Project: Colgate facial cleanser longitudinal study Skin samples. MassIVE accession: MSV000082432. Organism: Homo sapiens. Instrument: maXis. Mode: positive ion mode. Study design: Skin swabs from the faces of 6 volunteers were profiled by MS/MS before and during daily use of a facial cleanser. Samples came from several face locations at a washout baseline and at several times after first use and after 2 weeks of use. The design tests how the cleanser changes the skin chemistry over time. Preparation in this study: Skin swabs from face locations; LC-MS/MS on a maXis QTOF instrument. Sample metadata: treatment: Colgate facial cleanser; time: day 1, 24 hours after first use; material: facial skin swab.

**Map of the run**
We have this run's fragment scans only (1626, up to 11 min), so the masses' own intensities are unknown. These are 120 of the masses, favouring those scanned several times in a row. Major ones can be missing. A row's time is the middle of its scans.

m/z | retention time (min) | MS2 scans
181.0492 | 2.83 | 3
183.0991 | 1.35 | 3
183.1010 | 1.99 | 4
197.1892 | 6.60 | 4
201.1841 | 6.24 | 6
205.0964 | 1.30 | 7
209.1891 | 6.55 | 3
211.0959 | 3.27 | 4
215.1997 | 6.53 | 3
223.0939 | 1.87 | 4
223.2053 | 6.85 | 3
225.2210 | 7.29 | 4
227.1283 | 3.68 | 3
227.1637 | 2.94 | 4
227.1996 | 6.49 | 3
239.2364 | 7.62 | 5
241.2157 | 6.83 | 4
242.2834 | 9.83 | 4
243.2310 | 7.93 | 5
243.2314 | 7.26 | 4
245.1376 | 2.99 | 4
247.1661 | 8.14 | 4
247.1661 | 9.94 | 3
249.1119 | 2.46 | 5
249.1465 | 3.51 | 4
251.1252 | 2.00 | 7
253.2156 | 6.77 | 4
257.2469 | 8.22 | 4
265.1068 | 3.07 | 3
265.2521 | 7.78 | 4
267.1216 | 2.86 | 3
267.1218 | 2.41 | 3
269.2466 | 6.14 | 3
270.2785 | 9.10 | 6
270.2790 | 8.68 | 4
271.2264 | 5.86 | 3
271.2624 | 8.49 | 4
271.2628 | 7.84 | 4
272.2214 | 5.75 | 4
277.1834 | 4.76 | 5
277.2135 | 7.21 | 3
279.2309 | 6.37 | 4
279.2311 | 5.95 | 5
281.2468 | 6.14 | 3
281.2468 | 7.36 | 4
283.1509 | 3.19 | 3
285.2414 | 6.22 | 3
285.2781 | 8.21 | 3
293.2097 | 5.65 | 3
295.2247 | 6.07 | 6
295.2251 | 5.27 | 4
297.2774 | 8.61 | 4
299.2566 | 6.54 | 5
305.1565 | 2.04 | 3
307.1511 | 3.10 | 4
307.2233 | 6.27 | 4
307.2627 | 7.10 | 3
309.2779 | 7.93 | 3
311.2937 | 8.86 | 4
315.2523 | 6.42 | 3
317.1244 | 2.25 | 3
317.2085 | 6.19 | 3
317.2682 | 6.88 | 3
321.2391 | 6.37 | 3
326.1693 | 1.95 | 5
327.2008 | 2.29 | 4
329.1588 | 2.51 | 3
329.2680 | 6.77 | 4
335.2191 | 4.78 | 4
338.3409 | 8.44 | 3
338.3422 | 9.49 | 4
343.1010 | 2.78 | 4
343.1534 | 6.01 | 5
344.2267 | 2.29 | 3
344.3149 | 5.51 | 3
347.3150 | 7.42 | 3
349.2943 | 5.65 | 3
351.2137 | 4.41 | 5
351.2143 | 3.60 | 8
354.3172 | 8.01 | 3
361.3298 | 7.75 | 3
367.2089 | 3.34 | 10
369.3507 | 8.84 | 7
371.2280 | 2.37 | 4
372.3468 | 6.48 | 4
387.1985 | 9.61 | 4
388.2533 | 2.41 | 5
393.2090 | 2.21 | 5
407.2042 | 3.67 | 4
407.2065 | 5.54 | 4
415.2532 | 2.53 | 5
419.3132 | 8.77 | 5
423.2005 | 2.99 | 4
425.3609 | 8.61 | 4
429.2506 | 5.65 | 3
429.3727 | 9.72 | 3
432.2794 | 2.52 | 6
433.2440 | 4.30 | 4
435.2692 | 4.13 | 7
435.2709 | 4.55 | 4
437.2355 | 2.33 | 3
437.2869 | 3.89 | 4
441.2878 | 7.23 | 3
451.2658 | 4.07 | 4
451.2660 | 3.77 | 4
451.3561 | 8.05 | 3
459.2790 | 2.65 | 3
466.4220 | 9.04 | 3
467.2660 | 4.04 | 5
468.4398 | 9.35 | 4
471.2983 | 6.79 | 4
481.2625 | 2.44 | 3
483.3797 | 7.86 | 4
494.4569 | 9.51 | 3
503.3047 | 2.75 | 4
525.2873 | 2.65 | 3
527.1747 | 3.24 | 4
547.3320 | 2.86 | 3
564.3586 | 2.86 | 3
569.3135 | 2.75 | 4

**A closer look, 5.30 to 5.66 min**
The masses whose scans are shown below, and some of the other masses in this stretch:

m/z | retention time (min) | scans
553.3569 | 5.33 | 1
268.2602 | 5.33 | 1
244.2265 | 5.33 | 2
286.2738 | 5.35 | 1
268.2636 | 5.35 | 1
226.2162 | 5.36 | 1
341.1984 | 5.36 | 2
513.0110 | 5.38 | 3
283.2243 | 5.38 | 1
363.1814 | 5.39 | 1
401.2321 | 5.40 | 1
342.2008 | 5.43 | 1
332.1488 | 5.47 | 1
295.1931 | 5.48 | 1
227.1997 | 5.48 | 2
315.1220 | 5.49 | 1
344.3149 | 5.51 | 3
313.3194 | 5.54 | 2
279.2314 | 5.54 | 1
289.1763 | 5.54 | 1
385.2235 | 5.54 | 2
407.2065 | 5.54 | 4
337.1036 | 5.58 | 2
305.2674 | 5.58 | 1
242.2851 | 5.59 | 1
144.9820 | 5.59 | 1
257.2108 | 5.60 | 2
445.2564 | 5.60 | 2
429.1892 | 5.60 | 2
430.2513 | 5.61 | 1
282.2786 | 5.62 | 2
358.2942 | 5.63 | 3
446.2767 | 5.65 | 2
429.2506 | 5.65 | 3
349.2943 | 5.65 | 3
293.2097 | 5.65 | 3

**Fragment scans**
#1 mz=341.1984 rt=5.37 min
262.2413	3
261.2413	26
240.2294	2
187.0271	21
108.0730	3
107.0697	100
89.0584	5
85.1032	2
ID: Tentatively 2-(2-undecoxyethoxy)ethyl hydrogen sulfate, CCCCCCCCCCCOCCOCCOS(=O)(=O)O or a related isomer (C15H32O6S, [M+H]+). Estimated probability 0.59. Class: Organic sulfuric acids and derivatives.
Peak formulas, by exact mass: 261.2413 C15H33O3+; 187.0271 C4H11O6S+; 107.0697 C4H11O3+; 89.0584 C4H9O2+

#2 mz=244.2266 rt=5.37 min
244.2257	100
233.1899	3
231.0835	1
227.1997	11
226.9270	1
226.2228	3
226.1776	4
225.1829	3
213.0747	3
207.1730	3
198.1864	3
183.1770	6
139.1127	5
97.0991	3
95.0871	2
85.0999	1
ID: Tentatively N-lauroylethanolamine, CCCCCCCCCCCC(=O)NCCO or a related isomer (C14H29NO2, [M+H]+).

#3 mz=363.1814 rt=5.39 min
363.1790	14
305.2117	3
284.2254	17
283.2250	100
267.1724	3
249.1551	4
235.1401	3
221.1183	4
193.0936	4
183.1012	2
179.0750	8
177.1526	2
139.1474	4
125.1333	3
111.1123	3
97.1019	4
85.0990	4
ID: Appears at about the same time as scan 1, and the two masses fit one molecule, C15H32O6S, as [M+H]+ there and [M+Na]+ here. So this ion is probably C15H32NaO6S+.
Peak formulas, by exact mass: 363.1790 C15H32NaO6S+ (precursor); 283.2250 C15H32NaO3+; 179.0750 C7H15O3S+
Ranked candidates for C15H32O6S [M+Na]+: 2-(2-undecoxyethoxy)ethyl hydrogen sulfate, CCCCCCCCCCCOCCOCCOS(=O)(=O)O 24%; (3-dodecoxy-2-hydroxypropyl) hydrogen sulfate, CCCCCCCCCCCCOCC(O)COS(=O)(=O)O 12%; (2-dodecoxy-3-hydroxypropyl) hydrogen sulfate, CCCCCCCCCCCCOC(CO)COS(=O)(=O)O 4%; 2,3-dihydroxypentadecyl hydrogen sulfate, CCCCCCCCCCCCC(O)C(O)COS(=O)(=O)O 3%; none of these 57%

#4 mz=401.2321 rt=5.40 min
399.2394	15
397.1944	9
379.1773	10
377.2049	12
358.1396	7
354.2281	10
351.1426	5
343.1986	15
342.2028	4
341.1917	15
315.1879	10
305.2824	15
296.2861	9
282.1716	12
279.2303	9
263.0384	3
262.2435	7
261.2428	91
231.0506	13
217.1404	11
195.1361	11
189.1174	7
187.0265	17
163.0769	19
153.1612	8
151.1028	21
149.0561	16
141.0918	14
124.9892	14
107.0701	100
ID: Fragments with one fitting formula: 141.0918 C8H13O2+, 107.0701 C4H11O3+. Formula: undetermined. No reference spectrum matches.

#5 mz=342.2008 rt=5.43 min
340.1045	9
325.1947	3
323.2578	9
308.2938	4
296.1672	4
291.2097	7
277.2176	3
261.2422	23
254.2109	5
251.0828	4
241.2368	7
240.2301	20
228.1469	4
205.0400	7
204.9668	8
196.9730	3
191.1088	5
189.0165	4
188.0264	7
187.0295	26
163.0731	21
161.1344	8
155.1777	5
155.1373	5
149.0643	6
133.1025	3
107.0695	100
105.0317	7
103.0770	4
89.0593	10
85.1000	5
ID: Ion C15H33O6S+, likely [M+H]+ of C15H32O6S; structure open. The selected precursor is its M+1 isotope peak. Estimated probability 0.78.

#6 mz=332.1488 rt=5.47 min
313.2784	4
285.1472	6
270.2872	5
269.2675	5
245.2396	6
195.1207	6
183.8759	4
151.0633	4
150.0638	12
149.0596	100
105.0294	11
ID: Ion C18H22NO5+, likely [M+NH4]+ of C18H18O5; structure open. A better scan would help confirm this. Estimated probability 0.71.
Peak formulas, by exact mass: 149.0596 C9H9O2+
Ranked candidates for C18H18O5 [M+NH4]+: Diethylene glycol dibenzoate, O=C(OCCOCCOC(=O)c1ccccc1)c1ccccc1 32%; none of these 68%

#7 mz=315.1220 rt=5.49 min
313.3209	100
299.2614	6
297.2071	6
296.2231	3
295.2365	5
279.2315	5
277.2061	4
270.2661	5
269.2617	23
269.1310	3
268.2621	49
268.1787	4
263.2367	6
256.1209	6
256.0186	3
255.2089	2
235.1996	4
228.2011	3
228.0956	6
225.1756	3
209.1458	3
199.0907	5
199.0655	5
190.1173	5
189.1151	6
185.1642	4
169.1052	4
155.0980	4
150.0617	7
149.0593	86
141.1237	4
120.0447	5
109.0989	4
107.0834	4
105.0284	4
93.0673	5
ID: Ion formula C18H19O5+; adduct and structure open. Much of the strong signal is not assigned to this ion.

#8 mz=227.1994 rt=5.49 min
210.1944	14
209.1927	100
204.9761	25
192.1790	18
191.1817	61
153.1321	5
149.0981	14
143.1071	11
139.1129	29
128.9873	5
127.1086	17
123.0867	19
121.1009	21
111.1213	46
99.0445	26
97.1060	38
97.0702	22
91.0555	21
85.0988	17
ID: Ion C14H27O2+, likely [M+H]+ of C14H26O2; structure open.

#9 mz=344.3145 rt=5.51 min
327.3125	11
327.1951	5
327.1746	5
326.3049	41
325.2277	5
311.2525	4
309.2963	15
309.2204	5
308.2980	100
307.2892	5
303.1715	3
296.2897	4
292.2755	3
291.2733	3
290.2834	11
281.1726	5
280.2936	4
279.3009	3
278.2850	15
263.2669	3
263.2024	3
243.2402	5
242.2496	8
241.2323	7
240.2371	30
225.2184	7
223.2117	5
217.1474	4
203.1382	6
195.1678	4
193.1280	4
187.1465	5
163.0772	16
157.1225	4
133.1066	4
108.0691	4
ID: Ion formula C20H42NO3+; adduct and structure open. A better scan would help confirm this.

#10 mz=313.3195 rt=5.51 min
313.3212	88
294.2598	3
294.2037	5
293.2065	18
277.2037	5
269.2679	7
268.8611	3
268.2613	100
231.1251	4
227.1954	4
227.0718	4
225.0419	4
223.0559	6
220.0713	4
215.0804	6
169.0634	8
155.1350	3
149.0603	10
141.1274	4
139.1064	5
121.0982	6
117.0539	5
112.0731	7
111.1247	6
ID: Ion C19H41N2O+, likely [M+H]+ of C19H40N2O; structure open. A better scan would help confirm this. Estimated probability 0.82.
Peak formulas, by exact mass: 313.3212 C19H41N2O+ (precursor); 268.2613 C17H34NO+; 141.1274 C9H17O+
Ranked candidates for C19H40N2O [M+H]+: N-[3-(dimethylamino)propyl]tetradecanamide, CCCCCCCCCCCCCC(=O)NCCCN(C)C 11%; none of these 89%

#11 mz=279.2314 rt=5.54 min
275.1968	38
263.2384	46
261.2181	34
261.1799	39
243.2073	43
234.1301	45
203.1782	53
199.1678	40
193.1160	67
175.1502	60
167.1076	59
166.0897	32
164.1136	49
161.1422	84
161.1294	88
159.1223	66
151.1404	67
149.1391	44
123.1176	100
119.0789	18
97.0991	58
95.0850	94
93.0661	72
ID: Ion formula C18H31O2+; adduct and structure open.

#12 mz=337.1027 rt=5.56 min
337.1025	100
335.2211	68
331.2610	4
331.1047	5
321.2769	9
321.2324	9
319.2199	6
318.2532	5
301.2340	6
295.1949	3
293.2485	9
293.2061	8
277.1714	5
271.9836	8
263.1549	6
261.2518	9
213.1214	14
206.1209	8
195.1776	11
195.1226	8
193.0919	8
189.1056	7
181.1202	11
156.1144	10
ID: Ion formula probably C18H18NaO5+. This ion alone may not settle the call.

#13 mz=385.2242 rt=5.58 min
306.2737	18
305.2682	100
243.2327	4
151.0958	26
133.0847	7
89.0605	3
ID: Tentatively 2-[2-(2-undecoxyethoxy)ethoxy]ethyl hydrogen sulfate, CCCCCCCCCCCOCCOCCOCCOS(=O)(=O)O or a related isomer (C17H36O7S, [M+H]+). Estimated probability 0.62. Class: Organic sulfuric acids and derivatives.
Peak formulas, by exact mass: 305.2682 C17H37O4+; 243.2327 C15H31O2+; 151.0958 C6H15O4+; 133.0847 C6H13O3+

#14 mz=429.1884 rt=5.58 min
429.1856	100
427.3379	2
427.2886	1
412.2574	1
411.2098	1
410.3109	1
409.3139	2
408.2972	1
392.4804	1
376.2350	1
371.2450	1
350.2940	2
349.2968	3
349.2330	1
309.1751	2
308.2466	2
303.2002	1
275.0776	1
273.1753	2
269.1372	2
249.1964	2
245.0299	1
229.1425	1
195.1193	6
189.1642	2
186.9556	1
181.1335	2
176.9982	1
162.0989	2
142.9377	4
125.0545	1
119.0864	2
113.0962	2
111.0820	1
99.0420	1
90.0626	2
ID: Comes out with scan 13, and together they fit one molecule, C17H36O7S, as [M+H]+ there and [M+2Na-H]+ here. Going by this scan only: Ion formula probably C22H30NaO7+. A better scan would help confirm this.

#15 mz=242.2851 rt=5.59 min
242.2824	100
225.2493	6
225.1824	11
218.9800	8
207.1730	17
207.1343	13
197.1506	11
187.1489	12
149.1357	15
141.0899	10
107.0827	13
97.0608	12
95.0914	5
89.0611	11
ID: Ion formula probably C16H36N+. A better scan would help confirm this. Much of the strong signal is not assigned to this ion.

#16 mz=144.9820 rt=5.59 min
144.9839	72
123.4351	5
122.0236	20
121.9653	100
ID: Ion formula probably C5H2N2NaS+. Much of the strong signal is not assigned to this ion.

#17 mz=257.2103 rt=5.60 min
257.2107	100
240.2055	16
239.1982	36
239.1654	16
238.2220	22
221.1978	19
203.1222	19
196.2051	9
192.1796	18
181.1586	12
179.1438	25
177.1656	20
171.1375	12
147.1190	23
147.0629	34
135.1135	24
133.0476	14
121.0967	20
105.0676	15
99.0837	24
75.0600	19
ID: Ion formula probably C15H29O3+. Much of the strong signal is not assigned to this ion.

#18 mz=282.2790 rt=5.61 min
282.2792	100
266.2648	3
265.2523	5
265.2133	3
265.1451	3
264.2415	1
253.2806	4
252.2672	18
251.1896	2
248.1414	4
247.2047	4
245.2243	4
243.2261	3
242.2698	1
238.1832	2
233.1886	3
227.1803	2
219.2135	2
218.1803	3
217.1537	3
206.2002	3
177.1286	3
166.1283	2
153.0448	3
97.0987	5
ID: Ion formula probably C18H36NO+.

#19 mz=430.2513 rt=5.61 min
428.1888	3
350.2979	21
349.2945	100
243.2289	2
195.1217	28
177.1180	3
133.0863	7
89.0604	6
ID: Ion formula probably C19H41O8S+. The selected precursor is its M+1 isotope peak. Estimated probability 0.55.

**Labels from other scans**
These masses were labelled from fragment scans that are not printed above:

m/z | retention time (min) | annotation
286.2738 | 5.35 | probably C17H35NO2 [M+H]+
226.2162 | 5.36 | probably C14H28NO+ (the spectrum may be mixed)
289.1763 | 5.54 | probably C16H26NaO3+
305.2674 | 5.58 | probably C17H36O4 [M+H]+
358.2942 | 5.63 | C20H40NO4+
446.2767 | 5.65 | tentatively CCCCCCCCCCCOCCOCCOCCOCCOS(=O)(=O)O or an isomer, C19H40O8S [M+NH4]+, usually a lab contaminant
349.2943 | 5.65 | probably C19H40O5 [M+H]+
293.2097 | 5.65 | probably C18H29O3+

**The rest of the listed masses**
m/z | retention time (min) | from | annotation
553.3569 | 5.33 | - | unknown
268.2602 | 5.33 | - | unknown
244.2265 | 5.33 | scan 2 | tentatively N-lauroylethanolamine or an isomer, C14H29NO2 [M+H]+
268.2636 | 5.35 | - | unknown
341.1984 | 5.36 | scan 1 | tentatively 2-(2-undecoxyethoxy)ethyl hydrogen sulfate or an isomer, C15H32O6S [M+H]+, usually a lab contaminant
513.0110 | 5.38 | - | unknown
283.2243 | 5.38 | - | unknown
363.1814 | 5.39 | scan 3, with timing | probably [M+Na]+ of the molecule that gives 341.1984 (tentatively 2-(2-undecoxyethoxy)ethyl hydrogen sulfate or an isomer), usually a lab contaminant
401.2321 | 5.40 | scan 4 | unknown
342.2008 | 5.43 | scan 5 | perhaps an isotope peak of C15H33O6S+
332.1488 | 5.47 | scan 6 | probably C18H18O5 [M+NH4]+
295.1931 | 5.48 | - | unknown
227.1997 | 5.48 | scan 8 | probably C14H26O2 [M+H]+
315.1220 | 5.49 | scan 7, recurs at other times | probably C18H19O5+ (the spectrum may be mixed) (perhaps background, or a peak's tail)
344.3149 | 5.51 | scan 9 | probably C20H42NO3+
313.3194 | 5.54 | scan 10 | probably C19H40N2O [M+H]+
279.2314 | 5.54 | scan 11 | probably C18H31O2+
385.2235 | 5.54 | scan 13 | tentatively 2-[2-(2-undecoxyethoxy)ethoxy]ethyl hydrogen sulfate or an isomer, C17H36O7S [M+H]+, usually a lab contaminant
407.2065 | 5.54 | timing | probably [M+Na]+ of the molecule that gives 385.2235 (C17H36O7S), usually a lab contaminant
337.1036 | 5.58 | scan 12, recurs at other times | tentatively C18H18NaO5+ (perhaps background, or a peak's tail)
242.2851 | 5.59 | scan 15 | tentatively C16H36N+ (the spectrum may be mixed)
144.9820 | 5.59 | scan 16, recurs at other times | tentatively C5H2N2NaS+ (the spectrum may be mixed) (perhaps background, or a peak's tail)
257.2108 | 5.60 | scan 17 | tentatively C15H29O3+ (the spectrum may be mixed)
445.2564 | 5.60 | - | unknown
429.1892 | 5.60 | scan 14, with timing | tentatively C22H30NaO7+, though it may just be [M+2Na-H]+ of the molecule that gives 385.2235 (C17H36O7S), usually a lab contaminant
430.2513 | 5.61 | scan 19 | perhaps an isotope peak of C19H41O8S+
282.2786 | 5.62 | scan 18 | tentatively C18H36NO+
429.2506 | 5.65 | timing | probably [M+H]+ of the molecule that gives 446.2767 (tentatively CCCCCCCCCCCOCCOCCOCCOCCOS(=O)(=O)O or an isomer), usually a lab contaminant

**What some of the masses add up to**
- At 5.36 min, 2 masses probably come from one molecule, tentatively 2-(2-undecoxyethoxy)ethyl hydrogen sulfate or an isomer (C15H32O6S), usually a lab contaminant: 341.1984 [M+H]+ and 363.1814 [M+Na]+.
- At 5.54 min, 2 masses probably come from one molecule, tentatively 2-[2-(2-undecoxyethoxy)ethoxy]ethyl hydrogen sulfate or an isomer (C17H36O7S), usually a lab contaminant: 385.2235 [M+H]+ and 407.2065 [M+Na]+.
- At 5.65 min, 2 masses probably come from one molecule, tentatively CCCCCCCCCCCOCCOCCOCCOCCOS(=O)(=O)O or an isomer (C19H40O8S), usually a lab contaminant: 446.2767 [M+NH4]+ and 429.2506 [M+H]+.